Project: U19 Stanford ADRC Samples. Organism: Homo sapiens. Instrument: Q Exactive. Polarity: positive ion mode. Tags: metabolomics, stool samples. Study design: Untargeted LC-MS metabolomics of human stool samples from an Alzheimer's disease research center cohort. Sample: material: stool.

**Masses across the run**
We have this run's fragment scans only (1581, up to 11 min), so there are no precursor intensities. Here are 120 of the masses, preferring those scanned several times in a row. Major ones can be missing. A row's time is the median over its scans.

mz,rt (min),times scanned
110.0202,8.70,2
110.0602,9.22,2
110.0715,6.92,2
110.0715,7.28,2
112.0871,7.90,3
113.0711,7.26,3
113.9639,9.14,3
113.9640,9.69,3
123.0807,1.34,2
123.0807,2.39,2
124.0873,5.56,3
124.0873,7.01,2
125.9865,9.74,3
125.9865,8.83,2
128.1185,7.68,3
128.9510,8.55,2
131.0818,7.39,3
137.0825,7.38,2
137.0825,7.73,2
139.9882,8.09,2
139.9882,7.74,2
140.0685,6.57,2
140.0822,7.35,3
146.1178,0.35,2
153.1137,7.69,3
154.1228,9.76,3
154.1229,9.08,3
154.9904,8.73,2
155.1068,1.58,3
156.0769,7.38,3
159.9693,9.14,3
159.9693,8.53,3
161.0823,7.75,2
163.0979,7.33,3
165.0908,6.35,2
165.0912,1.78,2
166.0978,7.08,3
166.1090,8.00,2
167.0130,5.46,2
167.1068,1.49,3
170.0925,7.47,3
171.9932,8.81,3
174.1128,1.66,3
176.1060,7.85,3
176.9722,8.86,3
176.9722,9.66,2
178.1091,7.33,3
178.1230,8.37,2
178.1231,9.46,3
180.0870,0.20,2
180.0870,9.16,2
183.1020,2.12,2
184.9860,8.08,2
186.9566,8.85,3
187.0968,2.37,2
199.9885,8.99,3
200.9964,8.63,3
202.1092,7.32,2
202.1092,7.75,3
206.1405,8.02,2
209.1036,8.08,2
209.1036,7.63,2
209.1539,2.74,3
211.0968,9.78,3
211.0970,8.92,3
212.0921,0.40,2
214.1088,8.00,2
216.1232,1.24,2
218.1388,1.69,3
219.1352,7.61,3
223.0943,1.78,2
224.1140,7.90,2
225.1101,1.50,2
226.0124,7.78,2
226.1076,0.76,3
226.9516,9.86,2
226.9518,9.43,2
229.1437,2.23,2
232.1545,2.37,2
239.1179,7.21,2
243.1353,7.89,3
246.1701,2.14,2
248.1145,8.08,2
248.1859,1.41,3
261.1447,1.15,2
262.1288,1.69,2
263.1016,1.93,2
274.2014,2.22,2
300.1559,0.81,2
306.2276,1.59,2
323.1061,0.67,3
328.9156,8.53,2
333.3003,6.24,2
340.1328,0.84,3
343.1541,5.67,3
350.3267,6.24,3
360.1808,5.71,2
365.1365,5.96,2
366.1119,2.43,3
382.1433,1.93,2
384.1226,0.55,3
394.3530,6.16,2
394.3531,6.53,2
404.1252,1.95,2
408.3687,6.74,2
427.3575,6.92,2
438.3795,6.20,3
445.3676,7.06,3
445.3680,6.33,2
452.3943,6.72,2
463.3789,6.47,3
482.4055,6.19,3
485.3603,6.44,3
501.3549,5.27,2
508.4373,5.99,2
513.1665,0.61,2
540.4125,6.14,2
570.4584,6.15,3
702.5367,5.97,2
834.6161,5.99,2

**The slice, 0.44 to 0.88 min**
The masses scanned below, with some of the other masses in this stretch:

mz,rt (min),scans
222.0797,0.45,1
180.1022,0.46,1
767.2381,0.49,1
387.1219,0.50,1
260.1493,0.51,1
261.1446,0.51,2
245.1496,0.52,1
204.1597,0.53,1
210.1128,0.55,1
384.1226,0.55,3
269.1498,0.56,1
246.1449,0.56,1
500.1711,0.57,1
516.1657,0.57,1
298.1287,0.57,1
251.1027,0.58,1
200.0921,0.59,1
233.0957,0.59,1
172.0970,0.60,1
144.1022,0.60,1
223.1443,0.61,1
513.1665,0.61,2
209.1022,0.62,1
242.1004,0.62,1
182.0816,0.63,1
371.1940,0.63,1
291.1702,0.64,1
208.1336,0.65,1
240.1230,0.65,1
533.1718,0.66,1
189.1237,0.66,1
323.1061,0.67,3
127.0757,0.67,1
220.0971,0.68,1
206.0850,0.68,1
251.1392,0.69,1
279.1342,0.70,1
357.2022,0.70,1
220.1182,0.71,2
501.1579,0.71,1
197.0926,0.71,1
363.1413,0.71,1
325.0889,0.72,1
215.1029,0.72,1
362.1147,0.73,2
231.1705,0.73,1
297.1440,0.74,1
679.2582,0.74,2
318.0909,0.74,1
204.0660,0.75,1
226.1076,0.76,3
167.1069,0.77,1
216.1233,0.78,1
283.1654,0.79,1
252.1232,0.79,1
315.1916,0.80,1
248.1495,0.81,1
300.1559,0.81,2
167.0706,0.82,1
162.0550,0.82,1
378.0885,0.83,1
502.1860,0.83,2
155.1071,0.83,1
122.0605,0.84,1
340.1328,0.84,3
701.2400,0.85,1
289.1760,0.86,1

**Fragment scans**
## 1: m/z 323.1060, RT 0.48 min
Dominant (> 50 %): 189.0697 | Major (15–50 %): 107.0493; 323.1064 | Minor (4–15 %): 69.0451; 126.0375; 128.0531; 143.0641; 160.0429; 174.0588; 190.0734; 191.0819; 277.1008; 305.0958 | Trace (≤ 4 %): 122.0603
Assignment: Ion formula C15H19N2O4S+; adduct and structure open.
Peaks:
- 69.0451 C3H5N2+
- 107.0493 C7H7O+
- 126.0375 C6H8NS+
- 128.0531 C6H10NS+
- 143.0641 C6H11N2S+
- 160.0429 C6H10NO2S+
- 174.0588 C7H12NO2S+
- 189.0697 C7H13N2O2S+
- 191.0819 C10H11N2O2+
- 277.1008 C14H17N2O2S+ loss of CH2O2
- 305.0958 C15H17N2O3S+ loss of H2O
- 323.1064 precursor

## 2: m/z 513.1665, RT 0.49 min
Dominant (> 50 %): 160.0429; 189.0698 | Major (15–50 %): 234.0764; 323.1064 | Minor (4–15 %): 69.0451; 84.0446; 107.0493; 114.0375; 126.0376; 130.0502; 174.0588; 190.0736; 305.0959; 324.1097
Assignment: Small ions: 130.0502 C5H8NO3+, 107.0493 C7H7O+, 84.0446 C4H6NO+, 69.0451 C3H5N2+.

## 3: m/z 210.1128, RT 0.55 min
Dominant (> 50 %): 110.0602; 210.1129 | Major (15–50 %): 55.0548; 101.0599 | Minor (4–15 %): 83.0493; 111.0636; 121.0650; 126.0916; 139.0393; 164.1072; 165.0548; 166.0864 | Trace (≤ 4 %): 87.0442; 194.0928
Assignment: Ion formula C11H16NO3+; adduct and structure open.
Peaks:
- 55.0548 C4H7+
- 83.0493 C5H7O+
- 87.0442 C4H7O2+
- 101.0599 C5H9O2+
- 110.0602 C6H8NO+
- 121.0650 C8H9O+ loss of C3H7NO2
- 126.0916 C7H12NO+ loss of C4H4O2
- 139.0393 C7H7O3+ loss of C4H9N
- 164.1072 C10H14NO+ loss of CH2O2
- 165.0548 C9H9O3+ loss of C2H7N
- 166.0864 C9H12NO2+ loss of C2H4O
- 210.1129 precursor
Structure candidates for C11H15NO3 [M+H]+, most likely first:
- 5-(4-methyl-2-oxo-1-pyridinyl)pentanoic acid, Cc1ccn(CCCCC(=O)O)c(=O)c1 (6%)
- 5-(3-methyl-2-oxo-1-pyridinyl)pentanoic acid, Cc1cccn(CCCCC(=O)O)c1=O (4%)
- other (90%)

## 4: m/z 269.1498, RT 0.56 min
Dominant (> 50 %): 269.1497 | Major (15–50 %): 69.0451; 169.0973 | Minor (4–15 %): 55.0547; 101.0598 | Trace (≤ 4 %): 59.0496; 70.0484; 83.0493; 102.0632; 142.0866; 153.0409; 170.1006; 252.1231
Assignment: Tentative composition C13H21N2O4+.
Peaks:
- 55.0547 C4H7+
- 59.0496 C3H7O+
- 69.0451 C3H5N2+
- 83.0493 C5H7O+
- 101.0598 C5H9O2+
- 169.0973 C8H13N2O2+
- 269.1497 precursor
Structure candidates for C13H21N2O4 [M]+, most likely first:
- O=C(O)CCCCn1cc[n+](CCCCC(=O)O)c1 (in silico) (17%)
- other (83%)

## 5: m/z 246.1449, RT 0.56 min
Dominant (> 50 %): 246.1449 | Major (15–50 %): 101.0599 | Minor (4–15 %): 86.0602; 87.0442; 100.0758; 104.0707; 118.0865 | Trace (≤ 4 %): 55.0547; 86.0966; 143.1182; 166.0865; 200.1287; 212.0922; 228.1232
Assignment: C10H20N3O4+; most likely C10H19N3O4 as [M+H]+. No structure assigned. Likely class: Carboxylic acids and derivatives.
Peaks:
- 55.0547 C4H7+
- 86.0602 C4H8NO+
- 86.0966 C5H12N+
- 87.0442 C4H7O2+
- 100.0758 C5H10NO+
- 101.0599 C5H9O2+
- 104.0707 C4H10NO2+
- 118.0865 C5H12NO2+
- 143.1182 C7H15N2O+
- 166.0865 C9H12NO2+
- 246.1449 precursor
Structure candidates for C10H19N3O4 [M+H]+, most likely first:
- Asparaginyl-Isoleucine, CCC(C)C(NC(=O)C(N)CC(N)=O)C(=O)O (6%)
- Asn-Leu, CC(C)CC(NC(=O)C(N)CC(N)=O)C(=O)O (5%)
- other (89%)

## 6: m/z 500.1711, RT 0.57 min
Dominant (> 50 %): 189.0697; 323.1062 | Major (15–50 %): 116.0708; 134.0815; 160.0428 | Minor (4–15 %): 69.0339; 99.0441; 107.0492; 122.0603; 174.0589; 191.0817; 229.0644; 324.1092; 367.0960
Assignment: Small ions: 134.0815 C5H12NO3+, 122.0603 C7H8NO+, 116.0708 C5H10NO2+, 107.0492 C7H7O+, 99.0441 C5H7O2+, 69.0339 C4H5O+. Tentative formulas, best first: C21H30N3O9S+, score 0.08.

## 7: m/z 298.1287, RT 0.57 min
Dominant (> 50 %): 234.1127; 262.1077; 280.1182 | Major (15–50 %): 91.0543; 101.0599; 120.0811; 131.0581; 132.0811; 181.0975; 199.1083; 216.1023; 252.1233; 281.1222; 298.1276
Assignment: C14H20NO6+; most likely C14H19NO6 as [M+H]+. No structure assigned. Likely class: Carboxylic acids and derivatives.
Peaks:
- 91.0543 C7H7+
- 101.0599 C5H9O2+
- 120.0811 C8H10N+
- 132.0811 C9H10N+
- 216.1023 C13H14NO2+
- 234.1127 C13H16NO3+ loss of CH2O2 + H2O
- 252.1233 C13H18NO4+ loss of CH2O2
- 262.1077 C14H16NO4+ loss of 2 H2O
- 280.1182 C14H18NO5+ loss of H2O
- 298.1276 precursor
Structure candidates for C14H19NO6 [M+H]+, most likely first:
- O=C(O)C(Cc1ccccc1)NCC1(O)OCC(O)C1O (24%)
- O=C(O)C(Cc1ccccc1)NCC(=O)C(O)C(O)CO (19%)
- other (57%)

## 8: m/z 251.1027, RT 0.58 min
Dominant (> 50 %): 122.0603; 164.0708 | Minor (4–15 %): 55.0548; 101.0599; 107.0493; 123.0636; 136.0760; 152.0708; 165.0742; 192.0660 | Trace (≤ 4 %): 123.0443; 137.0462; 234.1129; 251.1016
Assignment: C12H15N2O4+; most likely C12H14N2O4 as [M+H]+. No structure assigned.
Peaks:
- 55.0548 C4H7+
- 101.0599 C5H9O2+
- 107.0493 C7H7O+
- 122.0603 C7H8NO+
- 136.0760 C8H10NO+
- 152.0708 C8H10NO2+ loss of C4H5NO2
- 164.0708 C9H10NO2+ loss of C3H5NO2
- 192.0660 C10H10NO3+ loss of C2H5NO
- 251.1016 precursor

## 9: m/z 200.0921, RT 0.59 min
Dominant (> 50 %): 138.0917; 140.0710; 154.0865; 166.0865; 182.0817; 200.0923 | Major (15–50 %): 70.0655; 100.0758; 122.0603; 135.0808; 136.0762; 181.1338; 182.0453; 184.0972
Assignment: C9H14NO4+; most likely C9H13NO4 as [M+H]+. No structure assigned.
Peaks:
- 70.0655 C4H8N+
- 100.0758 C5H10NO+
- 122.0603 C7H8NO+ loss of C2H6O3
- 136.0762 C8H10NO+ loss of CH2O2 + H2O
- 138.0917 C8H12NO+ loss of CH2O3
- 140.0710 C7H10NO2+ loss of C2H4O2
- 154.0865 C8H12NO2+ loss of CH2O2
- 182.0817 C9H12NO3+ loss of H2O
- 200.0923 precursor
Structure candidates for C9H13NO4 [M+H]+, most likely first:
- 2-amino-4-cyclobutylidenepentanedioic acid, NC(CC(C(=O)O)=C1CCC1)C(=O)O (5%)
- C#CCCCC(=O)NC(CO)C(=O)O (in silico) (5%)
- other (90%)

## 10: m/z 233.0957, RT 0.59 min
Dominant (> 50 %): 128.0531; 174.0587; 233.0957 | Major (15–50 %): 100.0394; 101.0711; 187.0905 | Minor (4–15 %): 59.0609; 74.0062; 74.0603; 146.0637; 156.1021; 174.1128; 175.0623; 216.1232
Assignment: Ion formula C9H17N2O3S+; adduct and structure open.
Peaks:
- 59.0609 C2H7N2+
- 74.0062 C2H4NS+
- 74.0603 C3H8NO+
- 100.0394 C4H6NO2+
- 101.0711 C4H9N2O+
- 128.0531 C6H10NS+
- 146.0637 C6H12NOS+ loss of C3H5NO2
- 156.1021 C8H14NO2+ loss of CH3NOS
- 174.0587 C7H12NO2S+ loss of C2H5NO
- 174.1128 C8H16NO3+ loss of CHNS
- 187.0905 C8H15N2OS+ loss of CH2O2
- 233.0957 precursor

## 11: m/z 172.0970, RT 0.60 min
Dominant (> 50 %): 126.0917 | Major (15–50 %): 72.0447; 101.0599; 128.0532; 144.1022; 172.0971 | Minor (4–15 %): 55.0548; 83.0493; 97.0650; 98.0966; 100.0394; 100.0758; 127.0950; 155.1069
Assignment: Ion formula C8H14NO3+; adduct and structure open.
Peaks:
- 55.0548 C4H7+
- 72.0447 C3H6NO+
- 83.0493 C5H7O+ loss of C3H7NO2
- 97.0650 C6H9O+ loss of C2H5NO2
- 98.0966 C6H12N+ loss of C2H2O3
- 100.0394 C4H6NO2+ loss of C4H8O
- 100.0758 C5H10NO+ loss of C3H4O2
- 101.0599 C5H9O2+ loss of C3H5NO
- 126.0917 C7H12NO+ loss of CH2O2
- 144.1022 C7H14NO2+ loss of CO
- 172.0971 precursor

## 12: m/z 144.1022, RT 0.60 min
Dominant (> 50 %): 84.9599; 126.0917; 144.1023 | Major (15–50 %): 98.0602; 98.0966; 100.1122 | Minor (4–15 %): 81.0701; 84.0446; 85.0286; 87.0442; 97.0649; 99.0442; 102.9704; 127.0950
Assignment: Ion formula C7H14NO2+; adduct and structure open.
Peaks:
- 81.0701 C6H9+ loss of CH5NO2
- 84.0446 C4H6NO+ loss of C3H8O
- 85.0286 C4H5O2+ loss of C3H9N
- 87.0442 C4H7O2+ loss of C3H7N
- 97.0649 C6H9O+ loss of CH5NO
- 98.0602 C5H8NO+ loss of C2H6O
- 98.0966 C6H12N+ loss of CH2O2
- 99.0442 C5H7O2+ loss of C2H7N
- 100.1122 C6H14N+ loss of CO2
- 126.0917 C7H12NO+ loss of H2O
- 144.1023 precursor

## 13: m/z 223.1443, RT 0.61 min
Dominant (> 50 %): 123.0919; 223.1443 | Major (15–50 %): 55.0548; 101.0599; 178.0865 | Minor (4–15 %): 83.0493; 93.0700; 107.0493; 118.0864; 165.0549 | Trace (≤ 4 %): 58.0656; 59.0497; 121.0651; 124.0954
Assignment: Ion formula C12H19N2O2+; adduct and structure open.
Peaks:
- 55.0548 C4H7+
- 58.0656 C3H8N+
- 59.0497 C3H7O+
- 83.0493 C5H7O+
- 93.0700 C7H9+
- 101.0599 C5H9O2+
- 107.0493 C7H7O+
- 118.0864 C5H12NO2+
- 121.0651 C8H9O+
- 123.0919 C7H11N2+
- 178.0865 C10H12NO2+ loss of C2H7N
- 223.1443 precursor

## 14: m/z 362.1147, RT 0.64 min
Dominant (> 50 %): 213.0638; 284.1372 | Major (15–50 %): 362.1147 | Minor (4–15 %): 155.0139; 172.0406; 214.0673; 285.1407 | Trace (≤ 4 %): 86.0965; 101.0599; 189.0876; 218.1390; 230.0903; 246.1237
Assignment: Tentatively CC1(C)SC(CNC(=O)C(N)c2ccc(O)cc2)NC1C(=O)O (C15H21N3O4S, [M+Na]+).
Peaks:
- 213.0638 C10H10N2NaO2+
- 284.1372 C14H19N3NaO2+ loss of CH2O2S
- 362.1147 precursor
Structure candidates for C15H21N3O4S [M+Na]+, most likely first:
- CC1(C)SC(CNC(=O)C(N)c2ccc(O)cc2)NC1C(=O)O (56%)
- other (44%)

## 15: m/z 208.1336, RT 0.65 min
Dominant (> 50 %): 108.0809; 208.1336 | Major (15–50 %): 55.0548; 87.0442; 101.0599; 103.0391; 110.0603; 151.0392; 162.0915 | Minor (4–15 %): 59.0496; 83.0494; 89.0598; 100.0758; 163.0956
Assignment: Ion formula C12H18NO2+; adduct and structure open.
Peaks:
- 55.0548 C4H7+
- 59.0496 C3H7O+
- 83.0494 C5H7O+
- 87.0442 C4H7O2+
- 100.0758 C5H10NO+
- 101.0599 C5H9O2+
- 108.0809 C7H10N+
- 110.0603 C6H8NO+ loss of C6H10O
- 162.0915 C10H12NO+ loss of C2H6O
- 208.1336 precursor

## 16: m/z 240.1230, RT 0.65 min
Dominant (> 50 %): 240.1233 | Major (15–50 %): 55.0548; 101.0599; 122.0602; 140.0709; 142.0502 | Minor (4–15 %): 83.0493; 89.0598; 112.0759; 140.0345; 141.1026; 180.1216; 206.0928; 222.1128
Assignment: C12H18NO4+; most likely C12H17NO4 as [M+H]+. No structure assigned.
Peaks:
- 55.0548 C4H7+
- 83.0493 C5H7O+
- 89.0598 C4H9O2+
- 101.0599 C5H9O2+
- 112.0759 C6H10NO+
- 122.0602 C7H8NO+
- 140.0345 C6H6NO3+
- 140.0709 C7H10NO2+
- 142.0502 C6H8NO3+ loss of C6H10O
- 222.1128 C12H16NO3+ loss of H2O
- 240.1233 precursor

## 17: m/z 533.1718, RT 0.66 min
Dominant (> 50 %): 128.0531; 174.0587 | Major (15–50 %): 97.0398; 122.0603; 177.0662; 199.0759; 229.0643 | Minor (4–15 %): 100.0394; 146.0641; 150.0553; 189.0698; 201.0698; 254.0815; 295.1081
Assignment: Small ions: 122.0603 C7H8NO+, 100.0394 C4H6NO2+, 97.0398 C4H5N2O+.

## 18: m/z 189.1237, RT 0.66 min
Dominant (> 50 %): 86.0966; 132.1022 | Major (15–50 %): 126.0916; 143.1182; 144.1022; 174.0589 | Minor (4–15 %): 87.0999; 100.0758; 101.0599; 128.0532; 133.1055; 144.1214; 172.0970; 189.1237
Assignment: C8H17N2O3+; most likely C8H16N2O3 as [M+H]+. No structure assigned.
Peaks:
- 86.0966 C5H12N+
- 100.0758 C5H10NO+ loss of C3H7NO2
- 101.0599 C5H9O2+ loss of C3H8N2O
- 126.0916 C7H12NO+ loss of CH5NO2
- 132.1022 C6H14NO2+ loss of C2H3NO
- 143.1182 C7H15N2O+ loss of CH2O2
- 144.1022 C7H14NO2+ loss of CH3NO
- 172.0970 C8H14NO3+ loss of NH3
- 189.1237 precursor
Structure candidates for C8H16N2O3 [M+H]+, most likely first:
- Gly-Ile, CCC(C)C(NC(=O)CN)C(=O)O (15%)
- Gly-Leu, CC(C)CC(NC(=O)CN)C(=O)O (12%)
- other (73%)

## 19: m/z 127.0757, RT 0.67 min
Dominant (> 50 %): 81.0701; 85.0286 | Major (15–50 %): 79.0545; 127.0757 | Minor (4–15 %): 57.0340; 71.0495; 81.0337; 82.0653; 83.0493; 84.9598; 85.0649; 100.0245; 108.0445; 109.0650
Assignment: Ion formula C7H11O2+; adduct and structure open.
Peaks:
- 57.0340 C3H5O+ loss of C4H6O
- 71.0495 C4H7O+ loss of C3H4O
- 79.0545 C6H7+ loss of CH4O2
- 81.0337 C5H5O+ loss of C2H6O
- 81.0701 C6H9+ loss of CH2O2
- 83.0493 C5H7O+ loss of C2H4O
- 85.0286 C4H5O2+ loss of C3H6
- 85.0649 C5H9O+ loss of C2H2O
- 109.0650 C7H9O+ loss of H2O
- 127.0757 precursor

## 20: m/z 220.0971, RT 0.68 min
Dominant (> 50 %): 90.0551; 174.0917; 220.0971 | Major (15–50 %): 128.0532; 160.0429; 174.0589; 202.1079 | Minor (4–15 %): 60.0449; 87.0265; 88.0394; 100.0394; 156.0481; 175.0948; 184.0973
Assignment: Ion formula C12H14NO3+; adduct and structure open.
Peaks:
- 60.0449 C2H6NO+
- 88.0394 C3H6NO2+
- 90.0551 C3H8NO2+
- 100.0394 C4H6NO2+
- 174.0917 C11H12NO+ loss of CH2O2
- 220.0971 precursor

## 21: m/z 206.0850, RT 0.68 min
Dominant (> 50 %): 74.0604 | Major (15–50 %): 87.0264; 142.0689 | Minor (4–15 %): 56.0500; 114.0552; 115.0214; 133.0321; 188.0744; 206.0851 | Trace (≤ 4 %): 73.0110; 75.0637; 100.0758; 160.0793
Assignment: C8H16NO3S+; most likely C8H15NO3S as [M+H]+. No structure assigned.
Peaks:
- 56.0500 C3H6N+
- 74.0604 C3H8NO+
- 87.0264 C4H7S+
- 114.0552 C5H8NO2+ loss of C3H8OS
- 115.0214 C5H7OS+ loss of C3H9NO2
- 133.0321 C5H9O2S+ loss of C3H7NO
- 142.0689 C7H12NS+ loss of CH2O2 + H2O
- 188.0744 C8H14NO2S+ loss of H2O
- 206.0851 precursor
Structure candidates for C8H15NO3S [M+H]+, most likely first:
- CC(O)C1NC(C(=O)O)C(C)(C)S1 (in silico) (12%)
- CC1(CO)NC(C(=O)O)C(C)(C)S1 (in silico) (4%)
- other (84%)

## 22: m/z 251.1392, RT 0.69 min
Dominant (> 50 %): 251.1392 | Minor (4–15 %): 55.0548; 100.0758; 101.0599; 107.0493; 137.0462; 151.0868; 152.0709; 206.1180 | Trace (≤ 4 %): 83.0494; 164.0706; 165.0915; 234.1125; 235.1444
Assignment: Ion formula C13H19N2O3+; adduct and structure open.
Peaks:
- 55.0548 C4H7+
- 83.0494 C5H7O+
- 100.0758 C5H10NO+
- 101.0599 C5H9O2+
- 107.0493 C7H7O+
- 151.0868 C8H11N2O+
- 152.0709 C8H10NO2+ loss of C5H9NO
- 164.0706 C9H10NO2+ loss of C4H9NO
- 165.0915 C10H13O2+ loss of C3H6N2O
- 206.1180 C12H16NO2+ loss of CH3NO
- 234.1125 C13H16NO3+ loss of NH3
- 251.1392 precursor

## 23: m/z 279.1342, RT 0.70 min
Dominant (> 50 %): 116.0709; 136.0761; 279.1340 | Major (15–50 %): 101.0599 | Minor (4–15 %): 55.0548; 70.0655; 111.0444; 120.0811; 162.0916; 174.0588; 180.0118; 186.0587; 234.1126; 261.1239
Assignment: Ion formula C14H19N2O4+; adduct and structure open.
Peaks:
- 55.0548 C4H7+
- 70.0655 C4H8N+
- 101.0599 C5H9O2+
- 111.0444 C6H7O2+
- 116.0709 C5H10NO2+
- 120.0811 C8H10N+
- 136.0761 C8H10NO+
- 162.0916 C10H12NO+
- 234.1126 C13H16NO3+ loss of CH3NO
- 261.1239 C14H17N2O3+ loss of H2O
- 279.1340 precursor

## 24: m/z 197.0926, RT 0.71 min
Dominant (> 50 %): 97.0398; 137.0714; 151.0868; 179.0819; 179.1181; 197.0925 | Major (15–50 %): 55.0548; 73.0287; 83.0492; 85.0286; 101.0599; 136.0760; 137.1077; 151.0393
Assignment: Ion formula C9H13N2O3+; adduct and structure open.
Peaks:
- 55.0548 C4H7+
- 73.0287 C3H5O2+
- 83.0492 C5H7O+
- 85.0286 C4H5O2+
- 97.0398 C4H5N2O+
- 101.0599 C5H9O2+ loss of C4H4N2O
- 136.0760 C8H10NO+ loss of CH3NO2
- 137.0714 C7H9N2O+ loss of C2H4O2
- 151.0393 C8H7O3+ loss of CH6N2
- 151.0868 C8H11N2O+ loss of CH2O2
- 179.0819 C9H11N2O2+ loss of H2O
- 197.0925 precursor

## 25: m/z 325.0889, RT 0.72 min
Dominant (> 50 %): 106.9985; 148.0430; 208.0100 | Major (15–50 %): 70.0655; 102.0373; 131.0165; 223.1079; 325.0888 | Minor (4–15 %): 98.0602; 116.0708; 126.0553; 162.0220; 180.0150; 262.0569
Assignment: C11H21N2O5S2+; most likely C11H20N2O5S2 as [M+H]+. No structure assigned.
Peaks:
- 70.0655 C4H8N+
- 98.0602 C5H8NO+
- 102.0373 C4H8NS+
- 116.0708 C5H10NO2+
- 126.0553 C6H8NO2+
- 131.0165 C5H7O2S+
- 148.0430 C5H10NO2S+
- 162.0220 C5H8NO3S+
- 180.0150 C5H10NO2S2+
- 208.0100 C6H10NO3S2+
- 223.1079 C11H15N2O3+
- 262.0569 C10H16NO3S2+ loss of CH5NO2
- 325.0888 precursor
Structure candidates for C11H20N2O5S2 [M+H]+, most likely first:
- CC(C)(SSC(C)(C)C(NC=O)C(=O)O)C(N)C(=O)O (in silico) (20%)
- other (80%)

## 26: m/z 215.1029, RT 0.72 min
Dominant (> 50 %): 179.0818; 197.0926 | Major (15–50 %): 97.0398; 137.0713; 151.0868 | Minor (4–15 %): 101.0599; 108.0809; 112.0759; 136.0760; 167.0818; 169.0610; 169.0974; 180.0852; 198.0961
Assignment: C9H15N2O4+; most likely C9H14N2O4 as [M+H]+. No structure assigned.
Peaks:
- 97.0398 C4H5N2O+
- 101.0599 C5H9O2+
- 108.0809 C7H10N+
- 112.0759 C6H10NO+
- 136.0760 C8H10NO+ loss of CH5NO3
- 137.0713 C7H9N2O+ loss of C2H6O3
- 151.0868 C8H11N2O+ loss of CH2O2 + H2O
- 167.0818 C8H11N2O2+ loss of CH4O2
- 169.0610 C7H9N2O3+ loss of C2H6O
- 169.0974 C8H13N2O2+ loss of CH2O2
- 179.0818 C9H11N2O2+ loss of 2 H2O
- 197.0926 C9H13N2O3+ loss of H2O
Structure candidates for C9H14N2O4 [M+H]+, most likely first:
- O=C(O)CCCC1OCC2NC(=O)NC21 (in silico) (9%)
- O=C1NC(O)C=CN1C1CCC(CO)O1 (4%)
- O=C(O)CCC1(C2CC2)NC(O)NC1=O (3%)
- other (84%)

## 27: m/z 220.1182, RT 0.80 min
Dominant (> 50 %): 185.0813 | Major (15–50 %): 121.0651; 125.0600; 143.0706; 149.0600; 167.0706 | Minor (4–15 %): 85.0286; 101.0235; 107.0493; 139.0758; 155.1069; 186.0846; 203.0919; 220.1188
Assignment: C9H18NO5+; most likely C9H14O5 as [M+NH4]+. No structure assigned.
Peaks:
- 85.0286 C4H5O2+
- 101.0235 C4H5O3+
- 107.0493 C7H7O+
- 121.0651 C8H9O+
- 125.0600 C7H9O2+
- 139.0758 C8H11O2+
- 143.0706 C7H11O3+ loss of C2H7NO2
- 149.0600 C9H9O2+
- 167.0706 C9H11O3+ loss of 2 H2O + NH3
- 185.0813 C9H13O4+ loss of H2O + NH3
- 203.0919 C9H15O5+ loss of NH3
- 220.1188 precursor
Structure candidates for C9H14O5 [M+NH4]+, most likely first:
- 3-hydroxy-4-(6-oxooxan-2-yl)butanoic acid, O=C(O)CC(O)CC1CCCC(=O)O1 (4%)
- 4-oxononanedioic acid, O=C(O)CCCCC(=O)CCC(=O)O (4%)
- O=C(O)CCC1CCC(CC(=O)O)O1 (in silico) (3%)
- other (89%)

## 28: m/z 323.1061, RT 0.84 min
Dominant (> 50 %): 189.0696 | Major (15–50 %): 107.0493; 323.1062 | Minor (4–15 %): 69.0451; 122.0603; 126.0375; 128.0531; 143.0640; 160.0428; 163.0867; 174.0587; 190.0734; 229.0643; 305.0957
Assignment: Ion formula C15H19N2O4S+; adduct and structure open.
Peaks:
- 69.0451 C3H5N2+
- 107.0493 C7H7O+
- 122.0603 C7H8NO+
- 126.0375 C6H8NS+
- 128.0531 C6H10NS+
- 143.0640 C6H11N2S+
- 160.0428 C6H10NO2S+
- 163.0867 C9H11N2O+
- 174.0587 C7H12NO2S+
- 189.0696 C7H13N2O2S+
- 229.0643 C9H13N2O3S+ loss of C6H6O
- 305.0957 C15H17N2O3S+ loss of H2O
- 323.1062 precursor

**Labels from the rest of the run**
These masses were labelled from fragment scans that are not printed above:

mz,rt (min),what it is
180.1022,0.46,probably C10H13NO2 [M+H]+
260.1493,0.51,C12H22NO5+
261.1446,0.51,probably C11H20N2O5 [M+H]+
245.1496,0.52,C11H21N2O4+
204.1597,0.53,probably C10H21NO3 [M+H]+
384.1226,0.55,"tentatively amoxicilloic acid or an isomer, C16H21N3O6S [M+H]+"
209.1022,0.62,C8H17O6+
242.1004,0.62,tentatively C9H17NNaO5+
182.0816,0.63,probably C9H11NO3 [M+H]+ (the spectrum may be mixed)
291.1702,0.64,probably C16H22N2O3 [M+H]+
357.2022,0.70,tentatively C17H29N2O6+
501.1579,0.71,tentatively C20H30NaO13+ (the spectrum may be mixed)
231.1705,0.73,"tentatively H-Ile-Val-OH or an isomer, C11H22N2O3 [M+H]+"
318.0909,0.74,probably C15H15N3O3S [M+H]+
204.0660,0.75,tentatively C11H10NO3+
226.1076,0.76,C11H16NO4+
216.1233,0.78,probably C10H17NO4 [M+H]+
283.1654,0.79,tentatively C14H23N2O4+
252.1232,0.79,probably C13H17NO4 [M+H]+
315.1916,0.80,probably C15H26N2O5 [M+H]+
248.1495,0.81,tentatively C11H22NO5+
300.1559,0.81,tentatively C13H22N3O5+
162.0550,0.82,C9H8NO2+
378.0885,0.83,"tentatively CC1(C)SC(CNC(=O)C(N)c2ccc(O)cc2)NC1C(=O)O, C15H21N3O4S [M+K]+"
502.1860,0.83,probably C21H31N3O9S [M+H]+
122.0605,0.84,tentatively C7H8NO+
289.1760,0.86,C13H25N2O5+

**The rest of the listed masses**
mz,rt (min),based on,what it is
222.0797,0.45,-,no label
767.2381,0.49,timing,probably [2M+H]+ of the molecule that gives 384.1226 (tentatively amoxicilloic acid or an isomer)
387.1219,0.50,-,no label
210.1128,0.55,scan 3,C11H16NO3+
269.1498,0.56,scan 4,tentatively C13H21N2O4+
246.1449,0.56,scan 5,probably C10H19N3O4 [M+H]+
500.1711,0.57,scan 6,no label
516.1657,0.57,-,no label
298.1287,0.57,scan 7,probably C14H19NO6 [M+H]+
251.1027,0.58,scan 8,probably C12H14N2O4 [M+H]+
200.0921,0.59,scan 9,probably C9H13NO4 [M+H]+
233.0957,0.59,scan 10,C9H17N2O3S+
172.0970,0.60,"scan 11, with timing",probably [M+H-NH3]+ of the molecule that gives 189.1237 (C8H16N2O3)
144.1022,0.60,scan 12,C7H14NO2+
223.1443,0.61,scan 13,C12H19N2O2+
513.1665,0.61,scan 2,no label
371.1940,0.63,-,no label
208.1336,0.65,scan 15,C12H18NO2+
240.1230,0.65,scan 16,probably C12H17NO4 [M+H]+
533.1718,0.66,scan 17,no label
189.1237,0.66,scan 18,probably C8H16N2O3 [M+H]+
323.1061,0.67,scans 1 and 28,C15H19N2O4S+
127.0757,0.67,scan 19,C7H11O2+
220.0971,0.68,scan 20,C12H14NO3+
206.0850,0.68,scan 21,probably C8H15NO3S [M+H]+
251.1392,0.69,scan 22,C13H19N2O3+
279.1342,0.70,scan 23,C14H19N2O4+
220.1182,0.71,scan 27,probably C9H14O5 [M+NH4]+
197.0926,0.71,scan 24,C9H13N2O3+
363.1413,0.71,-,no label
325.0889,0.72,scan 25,probably C11H20N2O5S2 [M+H]+
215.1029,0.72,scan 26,probably C9H14N2O4 [M+H]+
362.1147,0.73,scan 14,"tentatively CC1(C)SC(CNC(=O)C(N)c2ccc(O)cc2)NC1C(=O)O, C15H21N3O4S [M+Na]+"
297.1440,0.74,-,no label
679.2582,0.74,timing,probably [2M+H]+ of the molecule that gives 362.1147 (tentatively CC1(C)SC(CNC(=O)C(N)c2ccc(O)cc2)NC1C(=O)O)
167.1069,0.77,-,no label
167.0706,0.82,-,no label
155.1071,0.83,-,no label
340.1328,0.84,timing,probably [M+H]+ of the molecule that gives 378.0885 (tentatively CC1(C)SC(CNC(=O)C(N)c2ccc(O)cc2)NC1C(=O)O)
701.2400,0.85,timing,probably [2M+Na]+ of the molecule that gives 378.0885 (tentatively CC1(C)SC(CNC(=O)C(N)c2ccc(O)cc2)NC1C(=O)O)

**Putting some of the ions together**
- At 0.55 min, 2 masses probably come from one molecule, tentatively amoxicilloic acid or an isomer (C16H21N3O6S): 384.1226 [M+H]+ and 767.2381 [2M+H]+.
- At 0.66 min, 2 masses probably come from one molecule, C8H16N2O3: 189.1237 [M+H]+ and 172.0970 [M+H-NH3]+.
- At 0.73 min, 2 masses probably come from one molecule, tentatively CC1(C)SC(CNC(=O)C(N)c2ccc(O)cc2)NC1C(=O)O (C15H21N3O4S): 362.1147 [M+Na]+ and 679.2582 [2M+H]+.
- At 0.83 min, 3 masses probably come from one molecule, tentatively CC1(C)SC(CNC(=O)C(N)c2ccc(O)cc2)NC1C(=O)O (C15H21N3O4S): 378.0885 [M+K]+, 340.1328 [M+H]+ and 701.2400 [2M+Na]+.